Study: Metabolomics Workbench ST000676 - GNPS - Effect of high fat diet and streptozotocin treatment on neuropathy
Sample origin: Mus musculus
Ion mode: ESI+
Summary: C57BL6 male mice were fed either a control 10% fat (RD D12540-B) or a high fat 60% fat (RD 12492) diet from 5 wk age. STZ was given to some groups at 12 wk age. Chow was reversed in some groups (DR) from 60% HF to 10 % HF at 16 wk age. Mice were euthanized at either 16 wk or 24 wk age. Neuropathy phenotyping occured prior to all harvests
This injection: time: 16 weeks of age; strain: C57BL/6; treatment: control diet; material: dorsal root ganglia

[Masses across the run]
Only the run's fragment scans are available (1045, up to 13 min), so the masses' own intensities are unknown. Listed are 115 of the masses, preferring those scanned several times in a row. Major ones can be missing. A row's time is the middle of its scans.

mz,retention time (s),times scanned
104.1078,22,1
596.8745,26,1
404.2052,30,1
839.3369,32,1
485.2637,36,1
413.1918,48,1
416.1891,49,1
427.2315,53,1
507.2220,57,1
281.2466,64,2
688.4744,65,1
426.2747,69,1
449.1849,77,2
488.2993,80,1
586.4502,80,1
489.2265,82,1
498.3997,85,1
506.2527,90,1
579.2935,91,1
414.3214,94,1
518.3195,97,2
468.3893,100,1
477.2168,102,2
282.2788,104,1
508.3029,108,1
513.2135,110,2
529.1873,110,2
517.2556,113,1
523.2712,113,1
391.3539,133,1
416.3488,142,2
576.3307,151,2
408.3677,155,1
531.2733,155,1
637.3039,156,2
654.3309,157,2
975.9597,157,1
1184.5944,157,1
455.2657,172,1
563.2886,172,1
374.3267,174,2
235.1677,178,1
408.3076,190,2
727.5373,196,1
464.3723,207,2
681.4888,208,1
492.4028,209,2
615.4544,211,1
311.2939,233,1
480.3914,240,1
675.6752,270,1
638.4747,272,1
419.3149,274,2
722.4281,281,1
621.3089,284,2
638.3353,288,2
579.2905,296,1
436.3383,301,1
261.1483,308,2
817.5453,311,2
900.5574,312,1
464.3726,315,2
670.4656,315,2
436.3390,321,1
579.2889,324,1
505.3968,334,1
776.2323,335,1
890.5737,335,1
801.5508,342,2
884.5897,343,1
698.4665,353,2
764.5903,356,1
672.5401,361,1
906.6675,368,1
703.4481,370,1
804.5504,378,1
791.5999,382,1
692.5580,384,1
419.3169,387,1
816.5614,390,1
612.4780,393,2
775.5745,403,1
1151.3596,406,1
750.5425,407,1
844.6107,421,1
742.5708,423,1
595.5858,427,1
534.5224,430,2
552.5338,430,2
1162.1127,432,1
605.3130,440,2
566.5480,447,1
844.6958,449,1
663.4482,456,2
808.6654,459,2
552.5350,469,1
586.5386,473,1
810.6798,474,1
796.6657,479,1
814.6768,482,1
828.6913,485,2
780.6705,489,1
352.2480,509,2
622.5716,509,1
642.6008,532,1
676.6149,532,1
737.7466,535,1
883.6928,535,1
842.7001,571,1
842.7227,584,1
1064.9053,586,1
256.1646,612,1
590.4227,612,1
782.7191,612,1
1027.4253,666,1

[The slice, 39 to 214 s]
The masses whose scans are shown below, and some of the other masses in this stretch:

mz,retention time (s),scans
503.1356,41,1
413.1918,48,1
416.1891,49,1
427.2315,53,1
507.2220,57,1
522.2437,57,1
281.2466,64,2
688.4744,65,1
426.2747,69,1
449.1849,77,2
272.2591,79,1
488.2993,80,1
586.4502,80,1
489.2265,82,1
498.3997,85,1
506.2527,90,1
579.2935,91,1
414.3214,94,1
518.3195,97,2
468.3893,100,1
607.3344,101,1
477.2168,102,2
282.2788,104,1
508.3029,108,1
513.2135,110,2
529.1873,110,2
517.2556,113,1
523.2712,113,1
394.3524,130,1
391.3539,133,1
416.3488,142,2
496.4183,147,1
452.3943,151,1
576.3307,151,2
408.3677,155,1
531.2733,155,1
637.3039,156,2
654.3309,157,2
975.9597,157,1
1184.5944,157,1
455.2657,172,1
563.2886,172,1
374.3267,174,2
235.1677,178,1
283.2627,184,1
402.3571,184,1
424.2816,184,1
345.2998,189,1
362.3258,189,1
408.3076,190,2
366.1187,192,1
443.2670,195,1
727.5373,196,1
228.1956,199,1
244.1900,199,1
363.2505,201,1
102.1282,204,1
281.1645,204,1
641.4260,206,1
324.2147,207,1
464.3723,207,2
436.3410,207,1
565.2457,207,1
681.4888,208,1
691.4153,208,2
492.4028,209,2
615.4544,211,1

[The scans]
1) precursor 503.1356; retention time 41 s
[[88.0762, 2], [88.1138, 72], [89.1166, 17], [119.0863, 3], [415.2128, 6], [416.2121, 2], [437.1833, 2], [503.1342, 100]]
Ion formula probably C20H34KO8P2+. This ion alone may not settle the call.

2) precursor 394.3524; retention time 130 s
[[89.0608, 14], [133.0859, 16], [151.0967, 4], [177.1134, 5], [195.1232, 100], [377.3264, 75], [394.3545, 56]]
C21H48NO5+; most likely C21H44O5 as [M+NH4]+. No structure assigned.
Annotated peaks: 195.1232 C8H19O5+ | 377.3264 C21H45O5+ | 394.3545 precursor
Ranked candidates for C21H44O5 [M+NH4]+: 2-[2-[2-(2-tridecoxyethoxy)ethoxy]ethoxy]ethanol, CCCCCCCCCCCCCOCCOCCOCCOCCO 0.26 | 2-[2-[2-[2-(11-methyldodecoxy)ethoxy]ethoxy]ethoxy]ethanol, CC(C)CCCCCCCCCCOCCOCCOCCOCCO 0.03 | not listed 0.71

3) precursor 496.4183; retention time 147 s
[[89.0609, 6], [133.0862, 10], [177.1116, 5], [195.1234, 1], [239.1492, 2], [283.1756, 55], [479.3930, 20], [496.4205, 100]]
C26H58NO7+; most likely C26H54O7 as [M+NH4]+. No structure assigned.
Annotated peaks: 283.1756 C12H27O7+ | 479.3930 C26H55O7+ | 496.4205 precursor

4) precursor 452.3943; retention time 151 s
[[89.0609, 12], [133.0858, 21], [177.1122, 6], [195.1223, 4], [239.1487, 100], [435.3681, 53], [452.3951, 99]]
C24H54NO6+; most likely C24H50O6 as [M+NH4]+. No structure assigned.
Annotated peaks: 239.1487 C10H23O6+ | 435.3681 C24H51O6+ | 452.3951 precursor
Ranked candidates for C24H50O6 [M+NH4]+: CCCCCCCCCCCCCCOCCOCCOCCOCCOCCO 0.43 | CCCCCCCCCCCCC(C)OCCOCCOCCOCCOCCO (in silico) 0.05 | not listed 0.52

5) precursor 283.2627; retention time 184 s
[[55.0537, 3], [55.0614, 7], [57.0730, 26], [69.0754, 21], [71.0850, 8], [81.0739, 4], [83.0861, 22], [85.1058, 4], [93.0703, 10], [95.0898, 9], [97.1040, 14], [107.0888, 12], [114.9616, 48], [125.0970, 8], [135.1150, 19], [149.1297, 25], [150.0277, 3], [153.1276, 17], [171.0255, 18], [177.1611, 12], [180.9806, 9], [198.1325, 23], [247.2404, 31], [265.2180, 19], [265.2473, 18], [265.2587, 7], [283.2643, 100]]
C18H35O2+; most likely C18H34O2 as [M+H]+. No structure assigned.

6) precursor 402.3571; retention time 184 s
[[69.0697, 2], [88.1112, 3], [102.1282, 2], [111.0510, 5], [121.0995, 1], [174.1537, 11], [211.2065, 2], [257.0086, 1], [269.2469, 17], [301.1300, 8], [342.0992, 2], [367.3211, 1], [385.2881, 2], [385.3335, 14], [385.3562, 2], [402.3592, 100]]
Ion formula probably C23H48NO4+.
Annotated peaks: 69.0697 C5H9+ | 88.1112 C5H14N+ | 102.1282 C6H16N+ | 211.2065 C14H27O+ | 269.2469 C17H33O2+ | 367.3211 C23H43O3+ | 385.3335 C23H45O4+ | 402.3592 precursor
Ranked candidates for C23H44O4 [M+NH4]+: 22-methoxy-22-oxodocosanoic acid, COC(=O)CCCCCCCCCCCCCCCCCCCCC(=O)O 0.13 | diethyl 2-hexadecylpropanedioate, CCCCCCCCCCCCCCCCC(C(=O)OCC)C(=O)OCC 0.03 | Tricosanedioic acid, O=C(O)CCCCCCCCCCCCCCCCCCCCCC(=O)O 0.03 | not listed 0.81

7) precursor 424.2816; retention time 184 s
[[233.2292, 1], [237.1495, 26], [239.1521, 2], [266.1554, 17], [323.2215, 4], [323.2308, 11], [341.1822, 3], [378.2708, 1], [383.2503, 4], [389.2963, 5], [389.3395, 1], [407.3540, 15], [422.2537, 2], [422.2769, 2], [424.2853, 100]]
Ion formula probably C27H38NO3+. This scan alone may not settle the call.
Annotated peaks: 237.1495 C14H21O3+ | 266.1554 C18H20NO+ | 424.2853 precursor

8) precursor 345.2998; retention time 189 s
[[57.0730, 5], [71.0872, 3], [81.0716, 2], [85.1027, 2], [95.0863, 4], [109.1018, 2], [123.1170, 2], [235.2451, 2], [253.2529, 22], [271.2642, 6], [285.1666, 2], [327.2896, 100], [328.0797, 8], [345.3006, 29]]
A weak lead: MG 17:0, C20H40O4, [M+H]+.
Annotated peaks: 95.0863 C7H11+ | 253.2529 C17H33O+ | 271.2642 C17H35O2+ | 327.2896 C20H39O3+ | 345.3006 precursor

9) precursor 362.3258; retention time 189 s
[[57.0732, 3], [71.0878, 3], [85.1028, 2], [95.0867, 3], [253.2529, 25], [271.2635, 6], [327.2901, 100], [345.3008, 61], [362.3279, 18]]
Appears at about the same time as scan 8, and the two masses fit one molecule, C20H40O4, as [M+H]+ there and [M+NH4]+ here. Probably MG 17:0, C20H40O4, as [M+NH4]+.
Annotated peaks: 253.2529 C17H33O+ | 271.2635 C17H35O2+ | 327.2901 C20H39O3+ | 345.3008 C20H41O4+ | 362.3279 precursor

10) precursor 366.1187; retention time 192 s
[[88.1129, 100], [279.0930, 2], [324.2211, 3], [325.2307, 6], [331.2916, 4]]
Fragments with one fitting formula: 88.1129 C5H14N+. Candidate ion formulas, none certain: C12H25NNaO8S+ 0.35.

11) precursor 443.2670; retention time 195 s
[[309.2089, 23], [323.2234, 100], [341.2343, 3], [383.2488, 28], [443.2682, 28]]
Neutral losses: C2H4O2 to 383.2488. Candidate ion formulas, none certain: C21H39N4O4S+ 0.19.

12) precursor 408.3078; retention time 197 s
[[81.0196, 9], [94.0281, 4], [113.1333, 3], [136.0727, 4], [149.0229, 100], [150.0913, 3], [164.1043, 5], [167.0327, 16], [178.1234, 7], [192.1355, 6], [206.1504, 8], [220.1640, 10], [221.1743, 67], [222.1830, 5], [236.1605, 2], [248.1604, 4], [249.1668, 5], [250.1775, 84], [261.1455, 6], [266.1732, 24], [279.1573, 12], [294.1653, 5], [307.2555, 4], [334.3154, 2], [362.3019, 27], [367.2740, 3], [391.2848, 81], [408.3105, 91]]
C24H42NO4+; most likely C24H38O4 as [M+NH4]+. No structure assigned. Likely class: Benzene and substituted derivatives.
Annotated peaks: 149.0229 C8H5O3+ | 178.1234 C11H16NO+ | 221.1743 C11H25O4+ | 391.2848 C24H39O4+ | 408.3105 precursor

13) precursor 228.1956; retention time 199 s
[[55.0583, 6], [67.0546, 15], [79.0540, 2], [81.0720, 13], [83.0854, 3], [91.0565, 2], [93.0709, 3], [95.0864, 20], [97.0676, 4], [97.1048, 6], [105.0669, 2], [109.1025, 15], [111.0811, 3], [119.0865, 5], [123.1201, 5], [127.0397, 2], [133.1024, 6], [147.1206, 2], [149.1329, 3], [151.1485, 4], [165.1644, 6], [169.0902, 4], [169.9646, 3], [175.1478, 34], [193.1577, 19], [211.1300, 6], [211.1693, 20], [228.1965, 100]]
Composition C13H26NO2+; not identified further.
Annotated peaks: 67.0546 C5H7+ | 79.0540 C6H7+ | 83.0854 C6H11+ | 93.0709 C7H9+ | 95.0864 C7H11+ | 111.0811 C7H11O+ | 119.0865 C9H11+ | 149.1329 C11H17+ | 151.1485 C11H19+ | 165.1644 C12H21+ | 175.1478 C13H19+ | 193.1577 C13H21O+ | 211.1693 C13H23O2+ | 228.1965 precursor

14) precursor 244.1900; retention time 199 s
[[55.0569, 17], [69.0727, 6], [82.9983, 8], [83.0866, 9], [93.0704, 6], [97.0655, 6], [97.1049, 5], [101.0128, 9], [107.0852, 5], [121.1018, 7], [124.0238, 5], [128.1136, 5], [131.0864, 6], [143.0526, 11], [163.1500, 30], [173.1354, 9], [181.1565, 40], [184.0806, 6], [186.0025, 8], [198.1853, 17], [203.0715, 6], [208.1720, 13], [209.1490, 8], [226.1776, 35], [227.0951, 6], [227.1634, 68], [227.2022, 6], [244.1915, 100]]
Composition C13H26NO3+; not identified further. This scan alone may not settle the call.

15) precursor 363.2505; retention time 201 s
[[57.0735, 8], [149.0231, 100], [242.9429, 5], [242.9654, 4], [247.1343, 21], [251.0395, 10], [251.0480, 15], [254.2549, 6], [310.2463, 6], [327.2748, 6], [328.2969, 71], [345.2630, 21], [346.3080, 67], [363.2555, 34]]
[M+H]+ of C22H34O4; probably Diheptyl phthalate, CCCCCCCOC(=O)c1ccccc1C(=O)OCCCCCCC or a near isomer.

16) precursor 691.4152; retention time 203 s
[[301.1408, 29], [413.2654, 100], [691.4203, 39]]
Composition C40H60NaO8+; not identified further. This scan alone may not settle the call.
Annotated peaks: 301.1408 C16H22NaO4+ | 413.2654 C24H38NaO4+ | 691.4203 precursor

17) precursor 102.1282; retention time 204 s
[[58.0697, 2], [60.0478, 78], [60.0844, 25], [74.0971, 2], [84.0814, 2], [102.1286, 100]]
Ion formula probably C6H16N+.

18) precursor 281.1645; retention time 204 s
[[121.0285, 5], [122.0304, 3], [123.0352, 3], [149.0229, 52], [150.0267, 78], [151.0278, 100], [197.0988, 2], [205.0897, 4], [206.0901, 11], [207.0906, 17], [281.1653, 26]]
Ion formula probably C16H23O4+. The selected precursor is its M+2 isotope peak.

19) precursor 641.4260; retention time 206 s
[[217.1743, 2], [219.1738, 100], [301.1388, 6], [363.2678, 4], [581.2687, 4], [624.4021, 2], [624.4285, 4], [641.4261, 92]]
Candidate ion formulas, none certain: C36H57N4O6+ 0.38.

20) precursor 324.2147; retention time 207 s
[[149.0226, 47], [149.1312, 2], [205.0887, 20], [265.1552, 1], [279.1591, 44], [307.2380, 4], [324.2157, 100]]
Composition C18H30NO4+; not identified further. This scan alone may not settle the call.
Annotated peaks: 149.0226 C8H5O3+ | 279.1591 C16H23O4+ | 324.2157 precursor

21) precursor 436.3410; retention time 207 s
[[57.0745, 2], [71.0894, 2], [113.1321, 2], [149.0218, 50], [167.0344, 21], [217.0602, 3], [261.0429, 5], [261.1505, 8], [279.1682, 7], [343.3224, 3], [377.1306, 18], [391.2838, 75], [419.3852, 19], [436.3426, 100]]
Ion formula probably C26H46NO4+. This scan alone may not settle the call.
Annotated peaks: 167.0344 C8H7O4+ | 391.2838 C24H39O4+ | 436.3426 precursor
Ranked candidates for C26H42O4 [M+NH4]+: Diisononyl phthalate, CC(C)CCCCCCOC(=O)c1ccccc1C(=O)OCCCCCCC(C)C 0.28 | Dinonyl phthalate, CCCCCCCCCOC(=O)c1ccccc1C(=O)OCCCCCCCCC 0.07 | 2-octadecoxycarbonylbenzoic acid, CCCCCCCCCCCCCCCCCCOC(=O)c1ccccc1C(=O)O 0.07 | Octyl decyl phthalate, CCCCCCCCCCOC(=O)c1ccccc1C(=O)OCCCCCCCC 0.05 | not listed 0.53

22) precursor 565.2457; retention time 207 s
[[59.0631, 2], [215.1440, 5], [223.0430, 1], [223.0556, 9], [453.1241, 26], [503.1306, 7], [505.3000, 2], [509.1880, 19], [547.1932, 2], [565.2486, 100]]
Candidate ion formulas, none certain: C25H41O14+ 0.13.

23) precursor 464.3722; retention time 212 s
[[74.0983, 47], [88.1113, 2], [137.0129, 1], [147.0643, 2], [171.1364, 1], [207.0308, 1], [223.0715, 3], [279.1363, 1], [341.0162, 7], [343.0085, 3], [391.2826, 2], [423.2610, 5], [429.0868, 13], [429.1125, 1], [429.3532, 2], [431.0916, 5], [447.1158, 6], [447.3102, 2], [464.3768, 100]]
Ion formula probably C28H50NO4+. This scan alone may not settle the call.

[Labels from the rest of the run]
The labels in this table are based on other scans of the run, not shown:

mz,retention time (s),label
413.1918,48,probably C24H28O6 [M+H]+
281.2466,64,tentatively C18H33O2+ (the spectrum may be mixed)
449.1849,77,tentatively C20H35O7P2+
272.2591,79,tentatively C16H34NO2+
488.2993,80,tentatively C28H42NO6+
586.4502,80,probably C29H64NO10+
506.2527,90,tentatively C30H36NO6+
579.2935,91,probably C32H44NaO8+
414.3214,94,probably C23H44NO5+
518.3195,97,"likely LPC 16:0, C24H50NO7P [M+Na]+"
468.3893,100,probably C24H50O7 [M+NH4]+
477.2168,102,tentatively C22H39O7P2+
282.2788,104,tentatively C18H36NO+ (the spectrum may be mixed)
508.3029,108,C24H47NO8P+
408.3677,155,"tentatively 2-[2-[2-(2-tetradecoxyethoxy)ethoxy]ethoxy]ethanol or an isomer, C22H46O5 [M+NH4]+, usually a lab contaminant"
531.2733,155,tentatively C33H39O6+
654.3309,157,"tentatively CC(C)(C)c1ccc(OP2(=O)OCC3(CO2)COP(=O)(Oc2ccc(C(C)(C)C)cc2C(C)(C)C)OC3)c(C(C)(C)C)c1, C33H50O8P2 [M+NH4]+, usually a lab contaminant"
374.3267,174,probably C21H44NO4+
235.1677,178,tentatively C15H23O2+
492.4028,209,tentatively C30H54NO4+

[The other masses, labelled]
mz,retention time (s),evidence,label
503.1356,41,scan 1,tentatively C20H34KO8P2+
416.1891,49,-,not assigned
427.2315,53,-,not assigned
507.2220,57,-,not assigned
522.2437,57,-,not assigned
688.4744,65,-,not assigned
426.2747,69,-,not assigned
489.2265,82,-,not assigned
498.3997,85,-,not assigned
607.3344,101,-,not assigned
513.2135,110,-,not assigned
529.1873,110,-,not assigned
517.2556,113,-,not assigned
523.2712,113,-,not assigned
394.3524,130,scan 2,"probably C21H44O5 [M+NH4]+, in a PEG-type series, so probably a contaminant"
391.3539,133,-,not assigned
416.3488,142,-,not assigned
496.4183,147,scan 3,probably C26H54O7 [M+NH4]+
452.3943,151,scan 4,probably C24H50O6 [M+NH4]+
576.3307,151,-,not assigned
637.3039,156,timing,"probably [M+H]+ of the molecule that gives 654.3309 (C33H50O8P2), usually a lab contaminant"
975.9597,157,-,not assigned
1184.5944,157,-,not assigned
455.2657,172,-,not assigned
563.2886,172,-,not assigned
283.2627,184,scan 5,probably C18H34O2 [M+H]+
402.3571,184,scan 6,tentatively C23H48NO4+
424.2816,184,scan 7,tentatively C27H38NO3+
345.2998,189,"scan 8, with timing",probably [M+H]+ of the molecule that gives 362.3258 (likely MG 17:0)
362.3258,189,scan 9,"likely MG 17:0, C20H40O4 [M+NH4]+"
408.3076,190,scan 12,probably C24H38O4 [M+NH4]+
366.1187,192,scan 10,not assigned
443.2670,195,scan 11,not assigned
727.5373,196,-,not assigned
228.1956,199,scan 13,C13H26NO2+
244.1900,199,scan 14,probably C13H26NO3+
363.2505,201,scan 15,"likely Diheptyl phthalate or an isomer, C22H34O4 [M+H]+, usually a lab contaminant"
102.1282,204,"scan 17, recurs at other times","tentatively C6H16N+ (perhaps background, or a peak's tail)"
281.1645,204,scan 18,perhaps an isotope peak of C16H23O4+
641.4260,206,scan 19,not assigned
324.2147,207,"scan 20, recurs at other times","probably C18H30NO4+ (perhaps background, or a peak's tail)"
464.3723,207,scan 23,tentatively C28H50NO4+
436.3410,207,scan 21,tentatively C26H46NO4+
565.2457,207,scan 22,not assigned
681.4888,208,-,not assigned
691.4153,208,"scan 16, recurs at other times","probably C40H60NaO8+ (perhaps background, or a peak's tail)"
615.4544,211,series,"likely an ethoxylated polymer, in a series with steps of C2H4O"

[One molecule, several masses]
- At 157 s, 2 masses probably come from one molecule, tentatively CC(C)(C)c1ccc(OP2(=O)OCC3(CO2)COP(=O)(Oc2ccc(C(C)(C)C)cc2C(C)(C)C)OC3)c(C(C)(C)C)c1 (C33H50O8P2), usually a lab contaminant: 654.3309 [M+NH4]+ and 637.3039 [M+H]+.
- At 189 s, 2 masses probably come from one molecule, likely MG 17:0 (C20H40O4): 362.3258 [M+NH4]+ and 345.2998 [M+H]+.